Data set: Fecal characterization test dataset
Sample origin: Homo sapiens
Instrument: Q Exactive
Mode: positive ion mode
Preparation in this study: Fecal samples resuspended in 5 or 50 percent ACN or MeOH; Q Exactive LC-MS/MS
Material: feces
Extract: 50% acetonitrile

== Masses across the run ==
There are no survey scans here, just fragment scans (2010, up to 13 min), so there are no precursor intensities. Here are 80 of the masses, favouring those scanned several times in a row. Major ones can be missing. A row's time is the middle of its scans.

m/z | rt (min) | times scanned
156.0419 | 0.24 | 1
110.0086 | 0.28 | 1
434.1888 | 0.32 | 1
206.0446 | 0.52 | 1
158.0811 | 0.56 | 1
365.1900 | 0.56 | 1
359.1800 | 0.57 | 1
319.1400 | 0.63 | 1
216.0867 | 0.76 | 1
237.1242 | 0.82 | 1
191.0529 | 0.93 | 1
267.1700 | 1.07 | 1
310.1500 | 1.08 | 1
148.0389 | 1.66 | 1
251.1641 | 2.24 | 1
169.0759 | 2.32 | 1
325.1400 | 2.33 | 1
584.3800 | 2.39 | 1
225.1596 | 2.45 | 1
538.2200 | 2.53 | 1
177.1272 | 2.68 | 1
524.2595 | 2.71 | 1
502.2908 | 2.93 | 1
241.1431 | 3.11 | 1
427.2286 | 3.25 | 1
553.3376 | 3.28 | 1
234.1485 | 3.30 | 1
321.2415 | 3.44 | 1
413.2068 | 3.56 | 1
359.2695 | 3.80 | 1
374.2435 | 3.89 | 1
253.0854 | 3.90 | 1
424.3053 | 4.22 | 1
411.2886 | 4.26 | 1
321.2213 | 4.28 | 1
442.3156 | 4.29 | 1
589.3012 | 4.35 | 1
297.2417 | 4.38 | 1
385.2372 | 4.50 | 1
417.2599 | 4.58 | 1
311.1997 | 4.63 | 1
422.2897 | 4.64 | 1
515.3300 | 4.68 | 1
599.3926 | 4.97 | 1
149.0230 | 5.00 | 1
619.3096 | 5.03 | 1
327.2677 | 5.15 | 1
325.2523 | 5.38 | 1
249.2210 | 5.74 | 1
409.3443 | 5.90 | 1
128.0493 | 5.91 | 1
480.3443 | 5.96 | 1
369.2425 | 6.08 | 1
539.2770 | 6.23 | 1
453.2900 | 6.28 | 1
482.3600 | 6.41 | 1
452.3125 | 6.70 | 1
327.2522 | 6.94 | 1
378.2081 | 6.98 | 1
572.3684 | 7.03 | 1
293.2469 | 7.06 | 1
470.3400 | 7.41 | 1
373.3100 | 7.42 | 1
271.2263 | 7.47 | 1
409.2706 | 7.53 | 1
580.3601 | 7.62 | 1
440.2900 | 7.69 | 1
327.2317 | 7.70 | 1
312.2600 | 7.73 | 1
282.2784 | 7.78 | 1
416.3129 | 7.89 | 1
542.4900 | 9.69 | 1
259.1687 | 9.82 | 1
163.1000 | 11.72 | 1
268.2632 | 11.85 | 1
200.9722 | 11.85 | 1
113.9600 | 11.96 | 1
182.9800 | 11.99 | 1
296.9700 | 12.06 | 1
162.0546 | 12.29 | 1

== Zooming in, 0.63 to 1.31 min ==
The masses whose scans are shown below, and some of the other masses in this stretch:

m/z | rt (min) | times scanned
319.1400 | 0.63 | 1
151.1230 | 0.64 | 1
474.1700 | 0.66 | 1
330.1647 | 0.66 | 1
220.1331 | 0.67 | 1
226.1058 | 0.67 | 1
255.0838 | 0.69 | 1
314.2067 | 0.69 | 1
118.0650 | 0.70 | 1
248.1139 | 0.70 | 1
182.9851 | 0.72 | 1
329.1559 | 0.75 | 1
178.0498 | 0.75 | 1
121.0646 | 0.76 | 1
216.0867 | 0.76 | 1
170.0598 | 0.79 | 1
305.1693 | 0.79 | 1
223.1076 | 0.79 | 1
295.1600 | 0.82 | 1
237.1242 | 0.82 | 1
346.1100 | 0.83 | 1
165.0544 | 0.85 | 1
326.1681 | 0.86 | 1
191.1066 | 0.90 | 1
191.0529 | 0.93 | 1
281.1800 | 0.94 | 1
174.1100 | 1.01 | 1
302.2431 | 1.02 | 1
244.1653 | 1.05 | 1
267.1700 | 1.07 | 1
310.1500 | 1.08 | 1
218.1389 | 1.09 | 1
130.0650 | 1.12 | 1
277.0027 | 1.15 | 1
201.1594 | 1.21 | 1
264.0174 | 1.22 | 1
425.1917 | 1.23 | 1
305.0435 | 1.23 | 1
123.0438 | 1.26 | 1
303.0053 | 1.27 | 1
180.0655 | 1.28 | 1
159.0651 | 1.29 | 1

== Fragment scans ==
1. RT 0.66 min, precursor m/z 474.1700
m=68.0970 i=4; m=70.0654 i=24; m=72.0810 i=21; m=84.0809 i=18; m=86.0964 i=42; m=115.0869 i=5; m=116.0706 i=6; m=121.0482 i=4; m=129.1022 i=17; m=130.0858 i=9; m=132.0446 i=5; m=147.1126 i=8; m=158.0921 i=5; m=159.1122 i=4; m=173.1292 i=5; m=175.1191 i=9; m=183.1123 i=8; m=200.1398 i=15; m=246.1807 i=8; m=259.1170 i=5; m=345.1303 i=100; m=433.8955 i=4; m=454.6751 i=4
Tentatively Folinic acid, Nc1nc(=O)c2c([nH]1)NCC(CNc1ccc(C(=O)NC(CCC(=O)O)C(=O)O)cc1)N2C=O or a related isomer (C20H23N7O7, [M+H]+). Confidence 0.60.
Annotated peaks:
- 70.0654 C4H8N+
- 72.0810 C4H10N+
- 84.0809 C5H10N+
- 86.0964 C5H12N+
- 115.0869 C5H11N2O+
- 116.0706 C5H10NO2+
- 129.1022 C6H13N2O+
- 130.0858 C6H12NO2+
- 132.0446 C8H6NO+
- 147.1126 C6H15N2O2+
- 158.0921 C6H12N3O2+
- 159.1122 C7H15N2O2+
- 173.1292 C8H17N2O2+
- 175.1191 C6H15N4O2+
- 183.1123 C9H15N2O2+
- 200.1398 C9H18N3O2+
- 259.1170 C12H19O6+
- 345.1303 C15H17N6O4+ loss of C5H7NO3
Possible structures for C20H23N7O7 [M+H]+ (probability):
- Folinic acid, Nc1nc(=O)c2c([nH]1)NCC(CNc1ccc(C(=O)NC(CCC(=O)O)C(=O)O)cc1)N2C=O 0.33
- 10-Formyltetrahydrofolate, Nc1nc2c(c(=O)[nH]1)NC(CN(C=O)c1ccc(C(=O)NC(CCC(=O)O)C(=O)O)cc1)CN2 0.12
- Nc1nc(O)c2c(n1)NC(CNc1ccc(C(=O)NC(CCC(=O)O)C(=O)O)cc1)CN2C=O 0.07
- CN1C(=O)c2nc(N)nc(=O)n2CC1CNc1ccc(C(=O)NC(CCC(=O)O)C(=O)O)cc1 0.05
- Nc1nc2c(c(=O)[nH]1)NC(CNc1ccc(C(=O)NC(CCC(=O)O)C(=O)O)cc1)CN2C=O 0.05
- none of these 0.38

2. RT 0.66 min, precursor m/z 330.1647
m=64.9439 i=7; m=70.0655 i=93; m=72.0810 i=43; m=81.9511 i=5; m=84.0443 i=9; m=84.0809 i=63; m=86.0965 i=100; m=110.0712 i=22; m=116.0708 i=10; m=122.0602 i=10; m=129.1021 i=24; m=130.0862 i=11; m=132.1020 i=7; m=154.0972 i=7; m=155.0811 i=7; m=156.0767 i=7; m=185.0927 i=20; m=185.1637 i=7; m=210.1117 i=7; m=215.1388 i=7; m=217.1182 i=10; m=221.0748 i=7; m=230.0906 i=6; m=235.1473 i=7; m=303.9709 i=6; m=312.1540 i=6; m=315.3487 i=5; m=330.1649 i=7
Best ion formula, uncertain: C14H24N3O6+. This ion alone may not settle the call. Confidence 0.51.
Annotated peaks:
- 70.0655 C4H8N+
- 72.0810 C4H10N+
- 84.0443 C4H6NO+
- 84.0809 C5H10N+
- 86.0965 C5H12N+
- 110.0712 C5H8N3+
- 116.0708 C5H10NO2+
- 122.0602 C7H8NO+
- 129.1021 C6H13N2O+
- 130.0862 C6H12NO2+
- 132.1020 C6H14NO2+ loss of C8H10N2O4
- 154.0972 C7H12N3O+ loss of C7H12O5
- 155.0811 C7H11N2O2+ loss of C7H13NO4
- 156.0767 C6H10N3O2+ loss of C8H14O4
- 185.0927 C8H13N2O3+ loss of C6H11NO3
- 210.1117 C11H16NO3+ loss of C3H8N2O3
- 215.1388 C10H19N2O3+ loss of C4H5NO3
- 217.1182 C9H17N2O4+ loss of C5H7NO2
- 330.1649 C14H24N3O6+ (precursor)

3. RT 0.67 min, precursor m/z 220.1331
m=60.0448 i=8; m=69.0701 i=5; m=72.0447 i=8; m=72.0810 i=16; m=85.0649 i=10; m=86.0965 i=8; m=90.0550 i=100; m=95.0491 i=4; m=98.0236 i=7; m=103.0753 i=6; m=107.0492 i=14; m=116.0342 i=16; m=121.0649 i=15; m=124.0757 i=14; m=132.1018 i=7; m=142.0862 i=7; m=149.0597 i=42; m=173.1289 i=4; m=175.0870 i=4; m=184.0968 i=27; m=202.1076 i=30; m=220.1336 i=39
Best ion formula, uncertain: C13H18NO2+. A better scan would help confirm this. Confidence 0.73.
Annotated peaks:
- 60.0448 C2H6NO+ loss of C11H12O
- 69.0701 C5H9+ loss of C8H9NO2
- 72.0447 C3H6NO+ loss of C10H12O
- 72.0810 C4H10N+ loss of C9H8O2
- 85.0649 C5H9O+ loss of C8H9NO
- 86.0965 C5H12N+ loss of C8H6O2
- 90.0550 C3H8NO2+ loss of C10H10
- 95.0491 C6H7O+ loss of C7H11NO
- 98.0236 C4H4NO2+ loss of C9H14
- 103.0753 C5H11O2+ loss of C8H7N
- 107.0492 C7H7O+ loss of C6H11NO
- 121.0649 C8H9O+ loss of C5H9NO
- 124.0757 C7H10NO+ loss of C6H8O
- 132.1018 C6H14NO2+ loss of C7H4
- 142.0862 C7H12NO2+ loss of C6H6
- 149.0597 C9H9O2+ loss of C4H9N
- 220.1336 C13H18NO2+ (precursor)

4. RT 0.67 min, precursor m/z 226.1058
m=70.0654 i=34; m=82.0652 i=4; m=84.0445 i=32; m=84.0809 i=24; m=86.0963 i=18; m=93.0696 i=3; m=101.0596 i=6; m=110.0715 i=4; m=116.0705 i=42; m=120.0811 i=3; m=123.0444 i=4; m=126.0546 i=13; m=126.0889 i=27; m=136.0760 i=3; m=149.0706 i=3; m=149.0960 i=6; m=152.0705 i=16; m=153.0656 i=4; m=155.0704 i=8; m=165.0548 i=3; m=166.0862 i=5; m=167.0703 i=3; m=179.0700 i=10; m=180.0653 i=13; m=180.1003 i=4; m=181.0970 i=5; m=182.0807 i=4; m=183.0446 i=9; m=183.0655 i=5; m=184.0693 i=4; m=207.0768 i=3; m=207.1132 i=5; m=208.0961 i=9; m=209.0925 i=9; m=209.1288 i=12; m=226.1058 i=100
Best ion formula, uncertain: C9H17NNaO4+. Confidence 0.54.
Annotated peaks:
- 70.0654 C4H8N+ loss of C5H9NaO4
- 82.0652 C5H8N+ loss of C4H9NaO4
- 84.0445 C4H6NO+ loss of C5H11NaO3
- 84.0809 C5H10N+ loss of C4H7NaO4
- 86.0963 C5H12N+ loss of C4H5NaO4
- 93.0696 C7H9+
- 101.0596 C5H9O2+ loss of C4H8NNaO2
- 116.0705 C5H10NO2+ loss of C4H7NaO2
- 120.0811 C8H10N+
- 123.0444 C7H7O2+
- 126.0546 C6H8NO2+
- 126.0889 C5H13NNaO+ loss of C4H4O3
- 136.0760 C8H10NO+
- 152.0705 C8H10NO2+
- 155.0704 C8H11O3+
- 166.0862 C9H12NO2+
- 167.0703 C9H11O3+
- 180.1003 C8H15NNaO2+ loss of CH2O2
- 226.1058 C9H17NNaO4+ (precursor)
Possible structures for C9H17NO4 [M+Na]+ (probability):
- 4-(5-hydroxypentylamino)-4-oxobutanoic acid, O=C(O)CCC(=O)NCCCCCO 0.20
- none of these 0.80

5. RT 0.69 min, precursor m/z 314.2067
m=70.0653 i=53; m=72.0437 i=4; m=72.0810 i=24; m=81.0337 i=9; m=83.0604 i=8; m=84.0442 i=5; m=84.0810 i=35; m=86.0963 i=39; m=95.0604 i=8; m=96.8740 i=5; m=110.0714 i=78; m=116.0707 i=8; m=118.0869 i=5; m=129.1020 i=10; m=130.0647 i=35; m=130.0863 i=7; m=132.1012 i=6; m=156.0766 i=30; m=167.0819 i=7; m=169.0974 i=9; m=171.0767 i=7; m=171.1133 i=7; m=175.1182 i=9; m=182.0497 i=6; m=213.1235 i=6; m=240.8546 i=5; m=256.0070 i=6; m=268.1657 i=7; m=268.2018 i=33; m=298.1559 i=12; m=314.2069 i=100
Composition C15H28N3O4+; not identified further. Confidence 1.00.
Annotated peaks:
- 70.0653 C4H8N+
- 72.0437 C3H6NO+
- 72.0810 C4H10N+
- 81.0337 C5H5O+
- 83.0604 C4H7N2+
- 84.0442 C4H6NO+
- 84.0810 C5H10N+
- 86.0963 C5H12N+
- 95.0604 C5H7N2+
- 110.0714 C5H8N3+
- 116.0707 C5H10NO2+ loss of C10H18N2O2
- 118.0869 C5H12NO2+ loss of C10H16N2O2
- 129.1020 C6H13N2O+ loss of C9H15NO3
- 130.0647 C9H8N+
- 130.0863 C6H12NO2+ loss of C9H16N2O2
- 132.1012 C6H14NO2+ loss of C9H14N2O2
- 156.0766 C6H10N3O2+ loss of C9H18O2
- 167.0819 C8H11N2O2+ loss of C7H17NO2
- 169.0974 C8H13N2O2+ loss of C7H15NO2
- 171.0767 C7H11N2O3+ loss of C8H17NO
- 171.1133 C8H15N2O2+ loss of C7H13NO2
- 213.1235 C10H17N2O3+ loss of C5H11NO
- 268.1657 C13H22N3O3+ loss of C2H6O
- 268.2018 C14H26N3O2+ loss of CH2O2
- 314.2069 C15H28N3O4+ (precursor)

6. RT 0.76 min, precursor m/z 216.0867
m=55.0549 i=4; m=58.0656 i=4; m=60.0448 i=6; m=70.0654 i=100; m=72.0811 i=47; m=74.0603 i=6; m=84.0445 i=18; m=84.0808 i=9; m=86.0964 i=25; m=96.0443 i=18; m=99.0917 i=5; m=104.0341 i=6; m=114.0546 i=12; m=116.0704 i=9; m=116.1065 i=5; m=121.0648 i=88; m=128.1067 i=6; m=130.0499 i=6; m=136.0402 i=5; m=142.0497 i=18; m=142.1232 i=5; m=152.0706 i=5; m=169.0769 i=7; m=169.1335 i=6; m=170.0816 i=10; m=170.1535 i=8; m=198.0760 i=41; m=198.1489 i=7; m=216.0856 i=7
Ion C9H14NO5+, likely [M+H]+ of C9H13NO5; structure open. Confidence 0.96. Likely class: Carboxylic acids and derivatives.
Annotated peaks:
- 55.0549 C4H7+ loss of C5H7NO5
- 58.0656 C3H8N+ loss of C6H6O5
- 60.0448 C2H6NO+ loss of C7H8O4
- 70.0654 C4H8N+ loss of C5H6O5
- 72.0811 C4H10N+ loss of C5H4O5
- 74.0603 C3H8NO+ loss of C6H6O4
- 84.0445 C4H6NO+ loss of C5H8O4
- 84.0808 C5H10N+ loss of C4H4O5
- 86.0964 C5H12N+ loss of C4H2O5
- 96.0443 C5H6NO+ loss of C4H8O4
- 104.0341 C3H6NO3+ loss of C6H8O2
- 114.0546 C5H8NO2+ loss of C4H6O3
- 116.0704 C5H10NO2+ loss of C4H4O3
- 116.1065 C6H14NO+ loss of C3O4
- 121.0648 C8H9O+ loss of CH5NO4
- 128.1067 C7H14NO+ loss of C2O4
- 130.0499 C5H8NO3+ loss of C4H6O2
- 136.0402 C7H6NO2+
- 142.0497 C6H8NO3+ loss of C3H6O2
- 152.0706 C8H10NO2+ loss of CH2O2 + H2O
- 170.0816 C8H12NO3+ loss of CH2O2
- 198.0760 C9H12NO4+ loss of H2O
- 216.0856 C9H14NO5+ (precursor)
Possible structures for C9H13NO5 [M+H]+ (probability):
- Succinyl-L-proline, O=C(O)CCC(=O)N1CCCC1C(=O)O 0.23
- 1-(2-carboxypropanoyl)pyrrolidine-2-carboxylic acid, CC(C(=O)O)C(=O)N1CCCC1C(=O)O (in silico) 0.07
- none of these 0.70

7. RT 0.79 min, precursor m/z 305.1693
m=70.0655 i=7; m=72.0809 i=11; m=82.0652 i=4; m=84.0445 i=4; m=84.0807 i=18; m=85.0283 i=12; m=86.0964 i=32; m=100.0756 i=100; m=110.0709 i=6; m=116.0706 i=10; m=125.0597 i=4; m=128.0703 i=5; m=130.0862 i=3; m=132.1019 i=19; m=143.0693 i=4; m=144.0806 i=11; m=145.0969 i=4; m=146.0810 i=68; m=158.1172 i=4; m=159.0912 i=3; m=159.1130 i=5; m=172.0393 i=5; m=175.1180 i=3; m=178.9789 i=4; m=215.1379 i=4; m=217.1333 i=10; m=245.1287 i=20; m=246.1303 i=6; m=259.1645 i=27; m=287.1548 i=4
Ion C13H25N2O6+, likely [M+H]+ of C13H24N2O6; structure open. Confidence 0.96. Likely class: Carboxylic acids and derivatives.
Annotated peaks:
- 70.0655 C4H8N+
- 72.0809 C4H10N+
- 82.0652 C5H8N+
- 84.0807 C5H10N+
- 85.0283 C4H5O2+
- 86.0964 C5H12N+
- 100.0756 C5H10NO+
- 116.0706 C5H10NO2+ loss of C8H15NO4
- 128.0703 C6H10NO2+ loss of C7H15NO4
- 132.1019 C6H14NO2+ loss of C7H11NO4
- 144.0806 C10H10N+
- 145.0969 C6H13N2O2+ loss of C7H12O4
- 146.0810 C6H12NO3+ loss of C7H13NO3
- 158.1172 C8H16NO2+ loss of C5H9NO4
- 159.1130 C7H15N2O2+ loss of C6H10O4
- 259.1645 C12H23N2O4+ loss of CH2O2
Possible structures for C13H24N2O6 [M+H]+ (probability):
- CCC(C)C(NC(=O)C(NC(C)C(=O)O)C(C)O)C(=O)O (in silico) 0.05
- CCC(C)C(NC(=O)C(C)NC(C(=O)O)C(C)O)C(=O)O (in silico) 0.05
- none of these 0.90

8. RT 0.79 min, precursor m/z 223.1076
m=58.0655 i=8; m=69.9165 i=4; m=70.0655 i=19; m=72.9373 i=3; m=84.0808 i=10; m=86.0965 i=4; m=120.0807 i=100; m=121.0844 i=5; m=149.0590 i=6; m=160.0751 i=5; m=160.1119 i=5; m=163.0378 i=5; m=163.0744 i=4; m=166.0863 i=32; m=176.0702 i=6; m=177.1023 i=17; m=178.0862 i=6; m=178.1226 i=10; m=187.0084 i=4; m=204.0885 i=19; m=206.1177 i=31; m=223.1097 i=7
[M+H]+ of C11H14N2O3; probably Glycyl-phenylalanine, NCC(=O)NC(Cc1ccccc1)C(=O)O or a near isomer. Confidence 0.85. Likely class: Carboxylic acids and derivatives.
Annotated peaks:
- 58.0655 C3H8N+ loss of C8H7NO3
- 70.0655 C4H8N+ loss of C7H7NO3
- 84.0808 C5H10N+ loss of C6H5NO3
- 86.0965 C5H12N+ loss of C6H3NO3
- 120.0807 C8H10N+ loss of C3H5NO3
- 149.0590 C9H9O2+ loss of C2H6N2O
- 160.0751 C10H10NO+ loss of CH5NO2
- 166.0863 C9H12NO2+ loss of C2H3NO
- 176.0702 C10H10NO2+ loss of CH5NO
- 177.1023 C10H13N2O+ loss of CH2O2
- 178.0862 C10H12NO2+ loss of CH3NO
- 204.0885 C11H12N2O2+•
- 223.1097 C11H15N2O3+ (precursor)

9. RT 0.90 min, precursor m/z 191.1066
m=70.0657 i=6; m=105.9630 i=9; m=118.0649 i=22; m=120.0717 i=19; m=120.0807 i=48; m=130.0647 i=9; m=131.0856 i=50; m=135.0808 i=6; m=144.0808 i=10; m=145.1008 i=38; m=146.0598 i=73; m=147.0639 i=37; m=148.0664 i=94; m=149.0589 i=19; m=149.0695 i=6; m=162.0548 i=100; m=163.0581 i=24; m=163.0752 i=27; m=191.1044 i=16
Mass differences fit C2H4 to 163.0752, C3H6 to 149.0589, CH2O2 to 145.1008, C2H4O2 to 131.0856. Small ions: 145.1008 C11H13+, 144.0808 C10H10N+, 135.0808 C9H11O+, 131.0856 C10H11+, 130.0647 C9H8N+, 120.0807 C8H10N+, 118.0649 C8H8N+, 70.0657 C4H8N+.

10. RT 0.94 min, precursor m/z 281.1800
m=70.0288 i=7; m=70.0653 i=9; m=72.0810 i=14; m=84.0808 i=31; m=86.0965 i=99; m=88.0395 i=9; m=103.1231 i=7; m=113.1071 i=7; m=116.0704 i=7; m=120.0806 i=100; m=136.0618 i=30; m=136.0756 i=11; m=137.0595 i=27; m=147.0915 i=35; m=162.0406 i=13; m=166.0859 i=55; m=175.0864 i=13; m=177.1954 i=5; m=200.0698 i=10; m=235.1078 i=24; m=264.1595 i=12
Small ions: 147.0915 C9H11N2+, 120.0806 C8H10N+, 116.0704 C5H10NO2+, 113.1071 C6H13N2+, 103.1231 C5H15N2+, 86.0965 C5H12N+, 84.0808 C5H10N+, 72.0810 C4H10N+, 70.0653 C4H8N+, 70.0288 C3H4NO+.

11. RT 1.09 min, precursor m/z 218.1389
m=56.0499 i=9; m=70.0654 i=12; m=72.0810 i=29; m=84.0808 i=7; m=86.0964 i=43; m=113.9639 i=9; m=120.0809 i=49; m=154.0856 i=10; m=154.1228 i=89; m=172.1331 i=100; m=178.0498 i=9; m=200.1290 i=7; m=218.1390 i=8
Composition C10H20NO4+; not identified further. Confidence 1.00. Likely class: Carboxylic acids and derivatives.
Annotated peaks:
- 56.0499 C3H6N+ loss of C7H14O4
- 70.0654 C4H8N+ loss of C6H12O4
- 72.0810 C4H10N+ loss of C6H10O4
- 84.0808 C5H10N+ loss of C5H10O4
- 86.0964 C5H12N+ loss of C5H8O4
- 120.0809 C8H10N+
- 154.0856 C8H12NO2+
- 154.1228 C9H16NO+ loss of CH2O2 + H2O
- 172.1331 C9H18NO2+ loss of CH2O2
- 200.1290 C10H18NO3+ loss of H2O
- 218.1390 C10H20NO4+ (precursor)

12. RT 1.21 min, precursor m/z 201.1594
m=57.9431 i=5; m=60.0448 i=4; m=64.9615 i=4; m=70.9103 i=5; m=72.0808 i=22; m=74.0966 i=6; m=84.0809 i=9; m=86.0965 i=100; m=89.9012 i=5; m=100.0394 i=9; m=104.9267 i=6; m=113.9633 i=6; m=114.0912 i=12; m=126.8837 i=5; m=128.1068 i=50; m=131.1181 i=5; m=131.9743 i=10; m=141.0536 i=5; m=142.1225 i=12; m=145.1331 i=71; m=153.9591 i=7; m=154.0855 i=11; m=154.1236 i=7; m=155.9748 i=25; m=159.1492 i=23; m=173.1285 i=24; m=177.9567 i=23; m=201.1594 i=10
Ion C10H21N2O2+, likely [M+H]+ of C10H20N2O2; structure open. Confidence 0.96. Likely class: Carboxylic acids and derivatives.
Annotated peaks:
- 60.0448 C2H6NO+ loss of C8H15NO
- 72.0808 C4H10N+ loss of C6H11NO2
- 74.0966 C4H12N+ loss of C6H9NO2
- 84.0809 C5H10N+ loss of C5H11NO2
- 86.0965 C5H12N+ loss of C5H9NO2
- 100.0394 C4H6NO2+ loss of C6H15N
- 114.0912 C6H12NO+ loss of C4H9NO
- 128.1068 C7H14NO+ loss of C3H7NO
- 131.1181 C6H15N2O+ loss of C4H6O
- 142.1225 C8H16NO+ loss of C2H5NO
- 145.1331 C7H17N2O+ loss of C3H4O
- 154.1236 C9H16NO+ loss of CH5NO
- 159.1492 C8H19N2O+ loss of C2H2O
- 173.1285 C8H17N2O2+ loss of C2H4
- 201.1594 C10H21N2O2+ (precursor)
Possible structures for C10H20N2O2 [M+H]+ (probability):
- CCC(=O)NCCCCCNC(C)=O (in silico) 0.11
- none of these 0.89

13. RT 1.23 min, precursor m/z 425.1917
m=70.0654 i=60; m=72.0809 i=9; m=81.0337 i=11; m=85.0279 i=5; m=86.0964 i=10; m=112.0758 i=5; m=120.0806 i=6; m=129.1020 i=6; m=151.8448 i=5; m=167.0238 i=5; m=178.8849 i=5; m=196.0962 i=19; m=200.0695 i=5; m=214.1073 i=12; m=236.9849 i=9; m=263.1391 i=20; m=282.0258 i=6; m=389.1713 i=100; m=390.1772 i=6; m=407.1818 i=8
Ion C20H29N2O8+, likely [M+H]+ of C20H28N2O8; structure open. Confidence 0.96. Likely class: Carboxylic acids and derivatives.
Annotated peaks:
- 70.0654 C4H8N+
- 72.0809 C4H10N+
- 81.0337 C5H5O+
- 85.0279 C4H5O2+
- 86.0964 C5H12N+
- 112.0758 C6H10NO+
- 120.0806 C8H10N+
- 129.1020 C6H13N2O+
- 196.0962 C10H14NO3+
- 214.1073 C10H16NO4+
- 263.1391 C14H19N2O3+ loss of C6H10O5
- 389.1713 C20H25N2O6+ loss of 2 H2O
- 407.1818 C20H27N2O7+ loss of H2O
Possible structures for C20H28N2O8 [M+H]+ (probability):
- O=C(O)C(Cc1ccccc1)NC(=O)C1CCCN1CC(=O)C(O)C(O)C(O)CO (in silico) 0.10
- O=C(O)C(Cc1ccccc1)NC(=O)C1CCCN1CC1(O)OC(CO)C(O)C1O (in silico) 0.09
- none of these 0.81

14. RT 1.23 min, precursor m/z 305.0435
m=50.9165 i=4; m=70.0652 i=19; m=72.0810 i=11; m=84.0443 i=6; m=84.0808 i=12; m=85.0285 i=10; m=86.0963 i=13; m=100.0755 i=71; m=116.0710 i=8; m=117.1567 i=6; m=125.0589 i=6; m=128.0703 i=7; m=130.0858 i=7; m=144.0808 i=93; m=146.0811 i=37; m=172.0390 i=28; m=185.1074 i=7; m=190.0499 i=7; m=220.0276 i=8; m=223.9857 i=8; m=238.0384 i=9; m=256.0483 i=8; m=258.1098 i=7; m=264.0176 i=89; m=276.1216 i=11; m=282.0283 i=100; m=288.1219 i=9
Small ions: 146.0811 C6H12NO3+, 144.0808 C10H10N+, 128.0703 C6H10NO2+, 116.0710 C5H10NO2+, 100.0755 C5H10NO+, 86.0963 C5H12N+, 85.0285 C4H5O2+, 84.0808 C5H10N+, 84.0443 C4H6NO+, 72.0810 C4H10N+, 70.0652 C4H8N+.

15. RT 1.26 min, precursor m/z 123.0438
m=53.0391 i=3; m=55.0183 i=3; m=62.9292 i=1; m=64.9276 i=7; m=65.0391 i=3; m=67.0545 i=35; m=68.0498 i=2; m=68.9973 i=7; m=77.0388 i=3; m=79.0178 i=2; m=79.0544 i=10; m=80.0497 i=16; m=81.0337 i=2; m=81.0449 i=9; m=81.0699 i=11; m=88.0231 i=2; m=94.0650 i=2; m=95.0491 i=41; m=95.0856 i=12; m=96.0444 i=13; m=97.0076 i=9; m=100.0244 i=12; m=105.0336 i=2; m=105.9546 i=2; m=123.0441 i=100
Composition C7H7O2+; not identified further. Confidence 1.00.
Annotated peaks:
- 53.0391 C4H5+ loss of C3H2O2
- 55.0183 C3H3O+ loss of C4H4O
- 65.0391 C5H5+ loss of C2H2O2
- 67.0545 C5H7+ loss of C2O2
- 68.9973 C3HO2+ loss of C4H6
- 77.0388 C6H5+ loss of CH2O2
- 79.0544 C6H7+ loss of CO2
- 81.0337 C5H5O+ loss of C2H2O
- 95.0491 C6H7O+ loss of CO
- 105.0336 C7H5O+ loss of H2O
- 123.0441 C7H7O2+ (precursor)

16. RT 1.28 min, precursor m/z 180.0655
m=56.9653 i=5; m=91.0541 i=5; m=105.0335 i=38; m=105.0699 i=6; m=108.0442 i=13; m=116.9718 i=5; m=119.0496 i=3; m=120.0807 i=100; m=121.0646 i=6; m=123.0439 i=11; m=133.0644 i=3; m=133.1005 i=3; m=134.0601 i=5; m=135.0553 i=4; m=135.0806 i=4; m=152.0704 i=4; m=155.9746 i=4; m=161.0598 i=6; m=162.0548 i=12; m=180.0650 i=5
Best ion formula, uncertain: C9H10NO3+. This ion alone may not settle the call. Confidence 0.75.
Annotated peaks:
- 91.0541 C7H7+ loss of C2H3NO3
- 105.0335 C7H5O+ loss of C2H5NO2
- 105.0699 C8H9+ loss of CHNO3
- 108.0442 C6H6NO+ loss of C3H4O2
- 121.0646 C8H9O+ loss of CHNO2
- 123.0439 C7H7O2+ loss of C2H3NO
- 134.0601 C8H8NO+ loss of CH2O2
- 162.0548 C9H8NO2+ loss of H2O
- 180.0650 C9H10NO3+ (precursor)

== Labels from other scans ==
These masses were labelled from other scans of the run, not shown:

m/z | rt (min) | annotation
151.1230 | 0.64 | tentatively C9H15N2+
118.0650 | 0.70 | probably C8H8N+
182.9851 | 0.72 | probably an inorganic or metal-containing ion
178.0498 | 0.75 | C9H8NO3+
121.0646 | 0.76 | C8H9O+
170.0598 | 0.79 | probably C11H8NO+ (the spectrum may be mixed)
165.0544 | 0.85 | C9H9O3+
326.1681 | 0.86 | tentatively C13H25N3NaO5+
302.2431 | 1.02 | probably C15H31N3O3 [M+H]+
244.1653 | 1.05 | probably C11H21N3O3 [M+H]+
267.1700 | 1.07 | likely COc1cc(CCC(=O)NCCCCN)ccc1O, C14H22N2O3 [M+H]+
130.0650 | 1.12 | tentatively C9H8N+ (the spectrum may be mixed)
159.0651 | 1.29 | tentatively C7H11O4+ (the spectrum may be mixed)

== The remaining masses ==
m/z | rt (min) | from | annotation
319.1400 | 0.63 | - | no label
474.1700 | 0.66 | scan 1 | tentatively Folinic acid or an isomer, C20H23N7O7 [M+H]+
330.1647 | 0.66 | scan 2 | tentatively C14H24N3O6+
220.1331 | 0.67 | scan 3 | tentatively C13H18NO2+
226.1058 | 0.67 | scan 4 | tentatively C9H17NNaO4+
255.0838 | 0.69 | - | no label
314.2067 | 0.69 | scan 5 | C15H28N3O4+
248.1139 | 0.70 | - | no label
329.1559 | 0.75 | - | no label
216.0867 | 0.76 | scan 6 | probably C9H13NO5 [M+H]+
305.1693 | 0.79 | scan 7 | probably C13H24N2O6 [M+H]+
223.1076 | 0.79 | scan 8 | likely Glycyl-phenylalanine or an isomer, C11H14N2O3 [M+H]+
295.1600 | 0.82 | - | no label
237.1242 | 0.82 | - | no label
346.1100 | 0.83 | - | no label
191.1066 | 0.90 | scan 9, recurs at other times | no label (perhaps background, or a peak's tail)
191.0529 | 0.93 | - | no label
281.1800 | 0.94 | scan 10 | no label
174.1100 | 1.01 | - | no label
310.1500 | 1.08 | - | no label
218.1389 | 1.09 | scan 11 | C10H20NO4+
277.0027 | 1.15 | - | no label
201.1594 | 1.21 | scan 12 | probably C10H20N2O2 [M+H]+
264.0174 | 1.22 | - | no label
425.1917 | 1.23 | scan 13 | probably C20H28N2O8 [M+H]+
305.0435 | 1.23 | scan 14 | no label
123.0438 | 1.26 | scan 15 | C7H7O2+
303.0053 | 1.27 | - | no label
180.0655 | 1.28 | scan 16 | tentatively C9H10NO3+